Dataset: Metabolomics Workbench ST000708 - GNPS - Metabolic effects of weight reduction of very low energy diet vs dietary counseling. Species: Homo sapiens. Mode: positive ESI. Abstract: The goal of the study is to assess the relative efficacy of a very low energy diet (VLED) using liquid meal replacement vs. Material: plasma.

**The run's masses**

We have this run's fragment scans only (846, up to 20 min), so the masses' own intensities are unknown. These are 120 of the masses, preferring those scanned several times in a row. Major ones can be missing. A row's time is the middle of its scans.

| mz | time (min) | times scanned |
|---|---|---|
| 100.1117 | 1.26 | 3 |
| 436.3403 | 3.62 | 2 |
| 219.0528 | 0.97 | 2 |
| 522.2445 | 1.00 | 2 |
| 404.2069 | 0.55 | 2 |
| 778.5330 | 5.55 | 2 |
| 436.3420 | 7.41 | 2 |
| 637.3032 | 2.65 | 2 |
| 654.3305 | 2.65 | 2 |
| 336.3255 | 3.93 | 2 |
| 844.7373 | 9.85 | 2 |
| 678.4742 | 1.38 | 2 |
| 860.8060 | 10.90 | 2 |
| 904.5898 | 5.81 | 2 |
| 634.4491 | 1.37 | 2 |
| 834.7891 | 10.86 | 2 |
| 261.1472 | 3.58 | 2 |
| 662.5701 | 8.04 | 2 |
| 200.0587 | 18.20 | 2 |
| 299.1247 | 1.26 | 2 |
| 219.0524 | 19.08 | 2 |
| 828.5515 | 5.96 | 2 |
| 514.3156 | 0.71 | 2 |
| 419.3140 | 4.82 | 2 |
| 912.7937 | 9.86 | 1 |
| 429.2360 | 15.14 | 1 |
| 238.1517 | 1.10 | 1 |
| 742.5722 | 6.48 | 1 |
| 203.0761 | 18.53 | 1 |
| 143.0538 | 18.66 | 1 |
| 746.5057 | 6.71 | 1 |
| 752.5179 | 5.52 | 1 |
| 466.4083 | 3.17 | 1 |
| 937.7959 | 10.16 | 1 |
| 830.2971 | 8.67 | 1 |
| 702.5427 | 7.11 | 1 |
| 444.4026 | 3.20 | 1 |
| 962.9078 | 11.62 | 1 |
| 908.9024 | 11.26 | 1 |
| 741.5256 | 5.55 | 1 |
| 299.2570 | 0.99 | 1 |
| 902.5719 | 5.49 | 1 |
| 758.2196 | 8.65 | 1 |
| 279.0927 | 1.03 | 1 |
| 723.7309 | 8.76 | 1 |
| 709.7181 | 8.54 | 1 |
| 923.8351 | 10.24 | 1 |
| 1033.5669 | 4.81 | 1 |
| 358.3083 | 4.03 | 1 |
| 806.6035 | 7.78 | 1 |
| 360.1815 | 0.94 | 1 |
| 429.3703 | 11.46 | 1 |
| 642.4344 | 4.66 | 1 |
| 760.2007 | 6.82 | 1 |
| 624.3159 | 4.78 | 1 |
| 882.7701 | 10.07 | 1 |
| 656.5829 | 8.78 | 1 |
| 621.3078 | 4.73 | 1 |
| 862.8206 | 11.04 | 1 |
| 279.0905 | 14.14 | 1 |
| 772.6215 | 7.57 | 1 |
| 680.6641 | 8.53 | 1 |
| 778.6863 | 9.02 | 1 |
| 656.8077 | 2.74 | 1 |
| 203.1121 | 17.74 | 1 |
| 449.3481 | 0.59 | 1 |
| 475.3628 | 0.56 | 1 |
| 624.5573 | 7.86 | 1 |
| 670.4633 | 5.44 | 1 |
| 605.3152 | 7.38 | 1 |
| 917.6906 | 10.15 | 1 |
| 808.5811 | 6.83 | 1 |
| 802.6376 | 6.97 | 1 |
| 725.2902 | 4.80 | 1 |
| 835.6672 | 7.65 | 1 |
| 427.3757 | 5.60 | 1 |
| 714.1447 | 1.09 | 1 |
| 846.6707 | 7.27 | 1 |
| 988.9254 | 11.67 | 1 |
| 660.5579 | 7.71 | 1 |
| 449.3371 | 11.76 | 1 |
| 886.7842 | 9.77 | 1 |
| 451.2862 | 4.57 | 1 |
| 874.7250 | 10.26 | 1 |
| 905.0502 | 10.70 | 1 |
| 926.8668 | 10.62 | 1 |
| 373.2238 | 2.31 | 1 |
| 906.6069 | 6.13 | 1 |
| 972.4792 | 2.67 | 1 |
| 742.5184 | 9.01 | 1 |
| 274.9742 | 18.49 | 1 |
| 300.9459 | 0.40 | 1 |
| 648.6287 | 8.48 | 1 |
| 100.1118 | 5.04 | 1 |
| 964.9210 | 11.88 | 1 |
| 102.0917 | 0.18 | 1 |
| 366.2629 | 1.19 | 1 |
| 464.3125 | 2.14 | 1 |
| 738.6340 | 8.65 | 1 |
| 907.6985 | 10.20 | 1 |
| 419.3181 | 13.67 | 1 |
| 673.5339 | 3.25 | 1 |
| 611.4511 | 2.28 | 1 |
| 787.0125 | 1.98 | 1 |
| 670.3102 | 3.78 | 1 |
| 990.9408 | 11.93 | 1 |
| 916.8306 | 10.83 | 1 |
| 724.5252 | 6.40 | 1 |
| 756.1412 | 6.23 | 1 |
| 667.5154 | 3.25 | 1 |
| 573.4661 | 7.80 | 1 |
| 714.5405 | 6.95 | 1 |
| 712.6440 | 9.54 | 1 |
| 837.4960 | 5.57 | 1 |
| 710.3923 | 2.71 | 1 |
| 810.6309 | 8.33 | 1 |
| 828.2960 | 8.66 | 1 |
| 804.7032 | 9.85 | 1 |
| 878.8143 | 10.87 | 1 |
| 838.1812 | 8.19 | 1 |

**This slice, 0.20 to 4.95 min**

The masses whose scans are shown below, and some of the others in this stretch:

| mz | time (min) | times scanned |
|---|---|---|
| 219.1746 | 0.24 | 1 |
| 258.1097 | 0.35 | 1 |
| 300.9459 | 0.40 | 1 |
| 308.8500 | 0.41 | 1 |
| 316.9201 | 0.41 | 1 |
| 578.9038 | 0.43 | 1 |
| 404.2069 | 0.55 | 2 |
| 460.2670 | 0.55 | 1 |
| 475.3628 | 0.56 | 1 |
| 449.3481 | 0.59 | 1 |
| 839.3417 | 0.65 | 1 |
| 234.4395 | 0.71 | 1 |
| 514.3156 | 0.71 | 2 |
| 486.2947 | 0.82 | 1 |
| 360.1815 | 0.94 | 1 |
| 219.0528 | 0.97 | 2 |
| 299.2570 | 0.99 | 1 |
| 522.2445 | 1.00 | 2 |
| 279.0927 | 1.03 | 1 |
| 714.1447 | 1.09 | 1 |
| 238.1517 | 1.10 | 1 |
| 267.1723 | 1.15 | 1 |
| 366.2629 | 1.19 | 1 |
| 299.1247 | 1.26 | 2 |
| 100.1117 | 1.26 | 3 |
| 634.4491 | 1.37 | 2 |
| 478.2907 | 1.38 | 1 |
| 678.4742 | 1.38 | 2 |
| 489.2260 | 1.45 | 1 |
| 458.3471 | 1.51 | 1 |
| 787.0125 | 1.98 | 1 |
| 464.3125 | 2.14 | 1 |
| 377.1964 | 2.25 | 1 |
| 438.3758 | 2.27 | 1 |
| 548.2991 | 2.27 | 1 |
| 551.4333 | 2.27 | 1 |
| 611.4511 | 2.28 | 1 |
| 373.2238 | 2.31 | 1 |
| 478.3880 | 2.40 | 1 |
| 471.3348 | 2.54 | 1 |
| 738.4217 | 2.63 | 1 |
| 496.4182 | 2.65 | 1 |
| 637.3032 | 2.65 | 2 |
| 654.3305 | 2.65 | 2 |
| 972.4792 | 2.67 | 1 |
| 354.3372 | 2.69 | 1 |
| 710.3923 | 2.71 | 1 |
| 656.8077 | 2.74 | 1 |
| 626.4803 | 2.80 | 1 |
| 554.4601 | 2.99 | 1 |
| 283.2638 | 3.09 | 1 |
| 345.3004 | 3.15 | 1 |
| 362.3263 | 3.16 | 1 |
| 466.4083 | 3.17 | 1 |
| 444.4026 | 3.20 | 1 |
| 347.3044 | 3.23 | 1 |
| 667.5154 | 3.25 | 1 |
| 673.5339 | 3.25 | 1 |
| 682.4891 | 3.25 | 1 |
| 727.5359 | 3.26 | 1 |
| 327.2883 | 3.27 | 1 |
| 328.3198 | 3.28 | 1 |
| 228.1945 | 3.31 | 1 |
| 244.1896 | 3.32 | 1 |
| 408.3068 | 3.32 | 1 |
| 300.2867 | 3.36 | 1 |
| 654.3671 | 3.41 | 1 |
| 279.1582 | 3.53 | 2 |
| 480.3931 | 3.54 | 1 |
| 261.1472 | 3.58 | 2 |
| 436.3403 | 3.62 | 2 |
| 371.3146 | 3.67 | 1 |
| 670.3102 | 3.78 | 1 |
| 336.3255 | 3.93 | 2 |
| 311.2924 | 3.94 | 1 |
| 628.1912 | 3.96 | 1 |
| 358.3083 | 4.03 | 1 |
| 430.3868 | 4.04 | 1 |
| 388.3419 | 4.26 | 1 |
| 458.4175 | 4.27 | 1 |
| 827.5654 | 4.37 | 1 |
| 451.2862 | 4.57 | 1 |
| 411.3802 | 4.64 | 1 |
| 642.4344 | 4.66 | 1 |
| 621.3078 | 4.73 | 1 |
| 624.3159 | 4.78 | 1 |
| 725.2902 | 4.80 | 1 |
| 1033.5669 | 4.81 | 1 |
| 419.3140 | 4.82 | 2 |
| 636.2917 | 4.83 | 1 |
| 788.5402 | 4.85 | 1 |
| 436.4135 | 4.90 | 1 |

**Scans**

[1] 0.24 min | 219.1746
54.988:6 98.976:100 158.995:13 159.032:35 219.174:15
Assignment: Ion formula probably C15H23O+. This spectrum alone may not be enough to confirm it. Some main peaks are unassigned, so the spectrum may be mixed.

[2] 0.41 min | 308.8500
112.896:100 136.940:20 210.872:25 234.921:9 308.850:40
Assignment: Likely inorganic or metal-containing ion.

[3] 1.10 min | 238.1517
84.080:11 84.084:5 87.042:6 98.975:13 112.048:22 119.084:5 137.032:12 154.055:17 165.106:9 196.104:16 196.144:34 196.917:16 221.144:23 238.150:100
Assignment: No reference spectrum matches. No confident formula. Losses from the precursor: C3H6 to 196.104. Low-mass fragments fit 84.080 C5H10N+. Often a marker: 84.080 (lysine or pipecolate immonium); isomers are possible.

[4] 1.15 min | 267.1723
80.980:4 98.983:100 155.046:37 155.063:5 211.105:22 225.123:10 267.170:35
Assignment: C12H27O4P, seen as [M+H]+; assigned to Tributyl phosphate, CCCCOP(=O)(OCCCC)OCCCC.
Structure candidates for C12H27O4P [M+H]+, most likely first: Tributyl phosphate, CCCCOP(=O)(OCCCC)OCCCC 0.91; none of these 0.09

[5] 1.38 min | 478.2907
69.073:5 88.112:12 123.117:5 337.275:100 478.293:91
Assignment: The ion is C23H45NO7P+.

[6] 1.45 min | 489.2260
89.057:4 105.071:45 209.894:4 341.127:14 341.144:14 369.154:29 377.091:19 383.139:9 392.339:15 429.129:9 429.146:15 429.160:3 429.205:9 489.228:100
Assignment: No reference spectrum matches. No confident formula. Losses from the precursor: C2H4O2 to 429.205. Low-mass fragments fit 105.071 C8H9+.

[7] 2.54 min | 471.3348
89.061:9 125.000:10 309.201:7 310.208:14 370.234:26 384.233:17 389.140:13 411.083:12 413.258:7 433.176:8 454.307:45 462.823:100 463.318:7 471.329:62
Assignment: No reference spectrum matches. No confident formula. Losses from the precursor: NH3 to 454.307.

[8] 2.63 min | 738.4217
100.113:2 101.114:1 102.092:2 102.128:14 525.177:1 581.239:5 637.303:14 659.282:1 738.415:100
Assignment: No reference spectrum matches. No confident formula. Low-mass fragments fit 102.128 C6H16N+, 102.092 C5H12NO+, 100.113 C6H14N+.

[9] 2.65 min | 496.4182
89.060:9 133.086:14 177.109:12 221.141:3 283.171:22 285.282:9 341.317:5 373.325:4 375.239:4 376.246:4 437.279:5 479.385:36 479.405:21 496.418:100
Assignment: Ion formula probably C26H58NO7+. This scan alone may not settle the call.

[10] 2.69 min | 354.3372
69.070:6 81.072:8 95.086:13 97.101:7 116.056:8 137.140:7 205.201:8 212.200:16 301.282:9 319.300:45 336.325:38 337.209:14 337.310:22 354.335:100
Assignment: The ion is C22H44NO2+.
Structure candidates for C22H43NO2 [M+H]+, most likely first: 22-aminodocos-13-enoic acid, NCCCCCCCCC=CCCCCCCCCCCCC(=O)O 0.15; none of these 0.85

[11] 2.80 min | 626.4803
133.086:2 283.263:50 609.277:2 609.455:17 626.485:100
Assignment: Ion formula probably C32H68NO10+. This scan alone may not settle the call.
Structure candidates for C32H64O10 [M+NH4]+, most likely first: CCCCCCCCCCCCCCCC(=O)OCCOCCOCCOCCOCCOCCOCCOCCO 0.39; none of these 0.61

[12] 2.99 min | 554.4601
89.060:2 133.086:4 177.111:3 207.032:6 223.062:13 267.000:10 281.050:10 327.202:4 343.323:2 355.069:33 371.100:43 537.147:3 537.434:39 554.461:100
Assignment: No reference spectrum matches. No confident formula. Losses from the precursor: NH3 to 537.434. Low-mass fragments fit 133.086 C6H13O3+, 89.060 C4H9O2+.

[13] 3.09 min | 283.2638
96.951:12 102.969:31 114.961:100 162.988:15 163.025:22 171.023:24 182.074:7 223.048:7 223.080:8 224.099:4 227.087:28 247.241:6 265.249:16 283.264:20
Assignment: Ion formula probably C18H35O2+. Some main peaks are unassigned, so the spectrum may be mixed.

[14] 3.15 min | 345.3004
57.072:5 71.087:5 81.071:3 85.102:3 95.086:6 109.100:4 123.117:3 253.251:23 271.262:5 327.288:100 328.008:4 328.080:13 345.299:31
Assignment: A weak lead: MG 17:0, C20H40O4, [M+H]+.

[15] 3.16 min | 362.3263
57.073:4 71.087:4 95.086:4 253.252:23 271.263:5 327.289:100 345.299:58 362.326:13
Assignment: Elutes with scan 14, and the two masses fit one molecule, C20H40O4, as [M+H]+ there and [M+NH4]+ here. Probably MG 17:0, C20H40O4, as [M+NH4]+.

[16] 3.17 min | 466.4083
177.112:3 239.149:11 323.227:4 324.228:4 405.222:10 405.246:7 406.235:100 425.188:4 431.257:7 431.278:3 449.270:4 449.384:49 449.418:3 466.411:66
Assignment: Ion formula probably C25H56NO6+. This scan alone may not settle the call.

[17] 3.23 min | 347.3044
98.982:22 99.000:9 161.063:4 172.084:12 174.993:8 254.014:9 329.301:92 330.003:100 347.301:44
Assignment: Ion formula probably C22H39N2O+. This scan alone may not settle the call. Some main peaks are unassigned, so the spectrum may be mixed.

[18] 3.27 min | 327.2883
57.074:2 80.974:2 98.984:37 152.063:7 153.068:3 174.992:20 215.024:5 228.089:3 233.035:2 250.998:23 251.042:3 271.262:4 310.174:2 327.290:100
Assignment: Ion formula probably C20H39O3+. Another ion of the same compound would help confirm this.

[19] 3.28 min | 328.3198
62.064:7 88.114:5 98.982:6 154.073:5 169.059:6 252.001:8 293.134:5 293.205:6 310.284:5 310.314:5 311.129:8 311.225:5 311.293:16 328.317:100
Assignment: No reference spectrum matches. No confident formula. Losses from the precursor: NH3 to 311.293.

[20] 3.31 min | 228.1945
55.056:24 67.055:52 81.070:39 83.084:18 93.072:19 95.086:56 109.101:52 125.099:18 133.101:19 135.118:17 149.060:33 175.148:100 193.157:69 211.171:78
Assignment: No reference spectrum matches. No confident formula. Losses from the precursor: H2O + NH3 to 193.157. Low-mass fragments fit 109.101 C8H13+, 95.086 C7H11+, 83.084 C6H11+, 81.070 C6H9+.

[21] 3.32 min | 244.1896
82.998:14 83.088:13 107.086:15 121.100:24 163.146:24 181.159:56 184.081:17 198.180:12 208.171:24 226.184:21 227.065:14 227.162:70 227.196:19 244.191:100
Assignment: The ion is C13H26NO3+. This scan alone may not settle the call.

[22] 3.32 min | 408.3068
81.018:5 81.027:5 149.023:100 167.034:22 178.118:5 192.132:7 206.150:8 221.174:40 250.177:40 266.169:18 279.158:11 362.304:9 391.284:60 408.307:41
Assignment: C24H42NO4+; most likely C24H38O4 as [M+NH4]+. No structure assigned.

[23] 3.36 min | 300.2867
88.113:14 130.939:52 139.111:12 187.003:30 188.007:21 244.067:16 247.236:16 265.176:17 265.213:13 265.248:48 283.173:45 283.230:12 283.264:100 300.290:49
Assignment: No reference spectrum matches. No confident formula. Losses from the precursor: H2O + NH3 to 265.248.

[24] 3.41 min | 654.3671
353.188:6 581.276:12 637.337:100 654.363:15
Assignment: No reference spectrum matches. Tentative formulas, best first: C28H57NNaO14+ 0.26; C43H48N3O3+ 0.18. Losses from the precursor: NH3 to 637.337.

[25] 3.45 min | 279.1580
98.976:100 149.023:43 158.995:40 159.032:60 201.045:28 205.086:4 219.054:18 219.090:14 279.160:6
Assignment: Likely calcium adduct ion: CaC10H27N2O4+.

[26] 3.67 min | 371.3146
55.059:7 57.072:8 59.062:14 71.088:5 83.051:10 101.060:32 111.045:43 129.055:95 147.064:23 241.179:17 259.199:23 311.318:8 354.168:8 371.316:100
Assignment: The ion is C22H43O4+. This scan alone may not settle the call.

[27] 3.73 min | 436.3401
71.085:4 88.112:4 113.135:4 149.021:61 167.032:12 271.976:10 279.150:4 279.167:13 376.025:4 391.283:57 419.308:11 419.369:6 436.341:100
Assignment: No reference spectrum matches. No confident formula. Losses from the precursor: C2H7N to 391.283. Low-mass fragments fit 88.112 C5H14N+, 71.085 C5H11+.

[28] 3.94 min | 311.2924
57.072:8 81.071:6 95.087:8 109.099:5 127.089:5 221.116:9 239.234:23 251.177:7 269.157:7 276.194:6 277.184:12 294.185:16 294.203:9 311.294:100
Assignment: The ion is C20H39O2+. This scan alone may not settle the call.

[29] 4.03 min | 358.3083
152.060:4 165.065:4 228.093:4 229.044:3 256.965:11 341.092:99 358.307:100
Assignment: The ion is C22H41NNaO+. Another ion of the same compound would help confirm this. Some main peaks are unassigned, so the spectrum may be mixed.

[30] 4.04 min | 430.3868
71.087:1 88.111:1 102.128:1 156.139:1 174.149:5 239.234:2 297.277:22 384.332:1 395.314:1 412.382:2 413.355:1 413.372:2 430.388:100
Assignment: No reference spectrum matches. Tentative formulas, best first: C25H52NO4+ 0.32. Low-mass fragments fit 174.149 C9H20NO2+.

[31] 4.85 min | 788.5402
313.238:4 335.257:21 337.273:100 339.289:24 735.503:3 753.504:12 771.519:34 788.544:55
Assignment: C42H79NO10P+; most likely C42H75O10P as [M+NH4]+. No structure assigned.

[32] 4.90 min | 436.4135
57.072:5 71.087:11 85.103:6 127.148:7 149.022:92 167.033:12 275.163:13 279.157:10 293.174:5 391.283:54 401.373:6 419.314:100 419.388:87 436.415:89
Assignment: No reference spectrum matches. No confident formula. Losses from the precursor: NH3 to 419.388. Low-mass fragments fit 127.148 C9H19+.

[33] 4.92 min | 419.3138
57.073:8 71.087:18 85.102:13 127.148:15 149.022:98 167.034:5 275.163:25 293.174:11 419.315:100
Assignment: The ion is C26H43O4+.

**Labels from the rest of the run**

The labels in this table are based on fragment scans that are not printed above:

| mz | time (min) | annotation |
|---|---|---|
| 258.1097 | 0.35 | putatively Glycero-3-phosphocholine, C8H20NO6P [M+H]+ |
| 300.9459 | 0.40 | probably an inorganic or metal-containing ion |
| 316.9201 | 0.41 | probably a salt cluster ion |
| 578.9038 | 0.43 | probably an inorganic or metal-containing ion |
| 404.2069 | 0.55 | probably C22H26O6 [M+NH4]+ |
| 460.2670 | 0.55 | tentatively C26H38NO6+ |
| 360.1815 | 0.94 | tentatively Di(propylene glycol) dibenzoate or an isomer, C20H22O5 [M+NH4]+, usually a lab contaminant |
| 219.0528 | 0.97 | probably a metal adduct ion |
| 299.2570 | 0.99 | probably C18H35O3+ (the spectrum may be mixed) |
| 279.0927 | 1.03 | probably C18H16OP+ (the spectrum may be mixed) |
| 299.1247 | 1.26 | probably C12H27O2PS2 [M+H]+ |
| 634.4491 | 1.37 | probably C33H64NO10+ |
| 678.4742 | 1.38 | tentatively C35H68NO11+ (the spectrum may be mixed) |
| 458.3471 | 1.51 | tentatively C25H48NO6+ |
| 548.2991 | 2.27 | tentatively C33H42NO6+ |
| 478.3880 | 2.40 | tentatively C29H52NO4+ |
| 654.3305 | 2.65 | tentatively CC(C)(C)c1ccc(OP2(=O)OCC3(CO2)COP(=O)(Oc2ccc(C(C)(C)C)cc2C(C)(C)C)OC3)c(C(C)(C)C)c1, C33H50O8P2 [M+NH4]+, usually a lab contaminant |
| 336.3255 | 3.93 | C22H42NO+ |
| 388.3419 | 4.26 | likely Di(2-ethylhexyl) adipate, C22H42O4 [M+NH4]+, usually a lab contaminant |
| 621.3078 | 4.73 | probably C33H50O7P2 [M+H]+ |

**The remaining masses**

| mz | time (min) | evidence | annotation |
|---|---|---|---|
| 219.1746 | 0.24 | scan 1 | tentatively C15H23O+ (the spectrum may be mixed) |
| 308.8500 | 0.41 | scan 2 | probably an inorganic or metal-containing ion |
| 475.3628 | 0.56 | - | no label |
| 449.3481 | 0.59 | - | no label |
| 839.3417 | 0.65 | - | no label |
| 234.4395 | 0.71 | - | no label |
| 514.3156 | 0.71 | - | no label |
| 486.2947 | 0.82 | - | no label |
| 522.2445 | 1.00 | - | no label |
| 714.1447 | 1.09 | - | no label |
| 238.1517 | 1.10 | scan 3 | no label |
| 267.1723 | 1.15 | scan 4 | Tributyl phosphate, C12H27O4P [M+H]+, usually a lab contaminant |
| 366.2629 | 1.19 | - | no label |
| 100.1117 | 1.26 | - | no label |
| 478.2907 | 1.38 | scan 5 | probably C23H45NO7P+ |
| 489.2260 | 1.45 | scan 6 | no label |
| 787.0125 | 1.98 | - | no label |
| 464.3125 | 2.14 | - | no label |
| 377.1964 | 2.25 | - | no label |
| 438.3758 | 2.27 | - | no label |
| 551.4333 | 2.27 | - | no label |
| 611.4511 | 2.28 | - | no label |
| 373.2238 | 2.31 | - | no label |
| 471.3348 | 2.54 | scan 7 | no label |
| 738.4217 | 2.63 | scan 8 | no label |
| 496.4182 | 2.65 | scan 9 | tentatively C26H58NO7+ |
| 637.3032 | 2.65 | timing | probably [M+H]+ of the molecule that gives 654.3305 (C33H50O8P2), usually a lab contaminant |
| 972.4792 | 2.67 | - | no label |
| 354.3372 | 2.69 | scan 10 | C22H44NO2+ |
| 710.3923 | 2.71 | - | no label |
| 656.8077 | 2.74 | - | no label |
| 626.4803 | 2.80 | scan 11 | tentatively C32H68NO10+ |
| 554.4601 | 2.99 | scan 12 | no label |
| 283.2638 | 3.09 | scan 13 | tentatively C18H35O2+ (the spectrum may be mixed) |
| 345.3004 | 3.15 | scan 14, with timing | probably [M+H]+ of the molecule that gives 362.3263 (likely MG 17:0) |
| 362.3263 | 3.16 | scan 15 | likely MG 17:0, C20H40O4 [M+NH4]+ |
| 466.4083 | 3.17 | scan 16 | tentatively C25H56NO6+ |
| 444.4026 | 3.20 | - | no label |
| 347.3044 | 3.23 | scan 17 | tentatively C22H39N2O+ (the spectrum may be mixed) |
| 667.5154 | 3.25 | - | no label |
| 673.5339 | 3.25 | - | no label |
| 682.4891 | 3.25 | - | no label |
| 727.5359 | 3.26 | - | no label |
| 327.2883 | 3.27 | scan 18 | tentatively C20H39O3+ |
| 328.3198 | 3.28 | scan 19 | no label |
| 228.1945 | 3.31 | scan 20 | no label |
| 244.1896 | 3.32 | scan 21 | probably C13H26NO3+ |
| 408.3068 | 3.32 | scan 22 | probably C24H38O4 [M+NH4]+ |
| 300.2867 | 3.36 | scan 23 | no label |
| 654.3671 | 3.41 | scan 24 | no label |
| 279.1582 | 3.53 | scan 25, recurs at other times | probably a calcium adduct ion (perhaps background, or a peak's tail) |
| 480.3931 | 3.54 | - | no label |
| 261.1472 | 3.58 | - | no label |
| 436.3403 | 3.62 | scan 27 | no label |
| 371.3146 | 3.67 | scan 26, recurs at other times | probably C22H43O4+ (perhaps background, or a peak's tail) |
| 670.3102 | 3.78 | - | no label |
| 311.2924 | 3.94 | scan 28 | probably C20H39O2+ |
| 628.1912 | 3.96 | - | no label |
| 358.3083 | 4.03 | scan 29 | probably C22H41NNaO+ (the spectrum may be mixed) |
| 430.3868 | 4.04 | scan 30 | no label |
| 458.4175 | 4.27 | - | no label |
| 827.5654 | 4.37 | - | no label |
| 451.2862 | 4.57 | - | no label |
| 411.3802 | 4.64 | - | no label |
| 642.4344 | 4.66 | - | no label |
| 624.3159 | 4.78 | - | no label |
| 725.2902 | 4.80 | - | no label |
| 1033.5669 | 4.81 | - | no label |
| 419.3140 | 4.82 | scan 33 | C26H43O4+ |
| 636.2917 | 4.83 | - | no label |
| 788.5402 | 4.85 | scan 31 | probably C42H75O10P [M+NH4]+ |
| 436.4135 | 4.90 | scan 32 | no label |

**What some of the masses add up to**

- At 2.65 min, 2 masses probably come from one molecule, tentatively CC(C)(C)c1ccc(OP2(=O)OCC3(CO2)COP(=O)(Oc2ccc(C(C)(C)C)cc2C(C)(C)C)OC3)c(C(C)(C)C)c1 (C33H50O8P2), usually a lab contaminant: 654.3305 [M+NH4]+ and 637.3032 [M+H]+.
- At 3.16 min, 2 masses probably come from one molecule, likely MG 17:0 (C20H40O4): 362.3263 [M+NH4]+ and 345.3004 [M+H]+.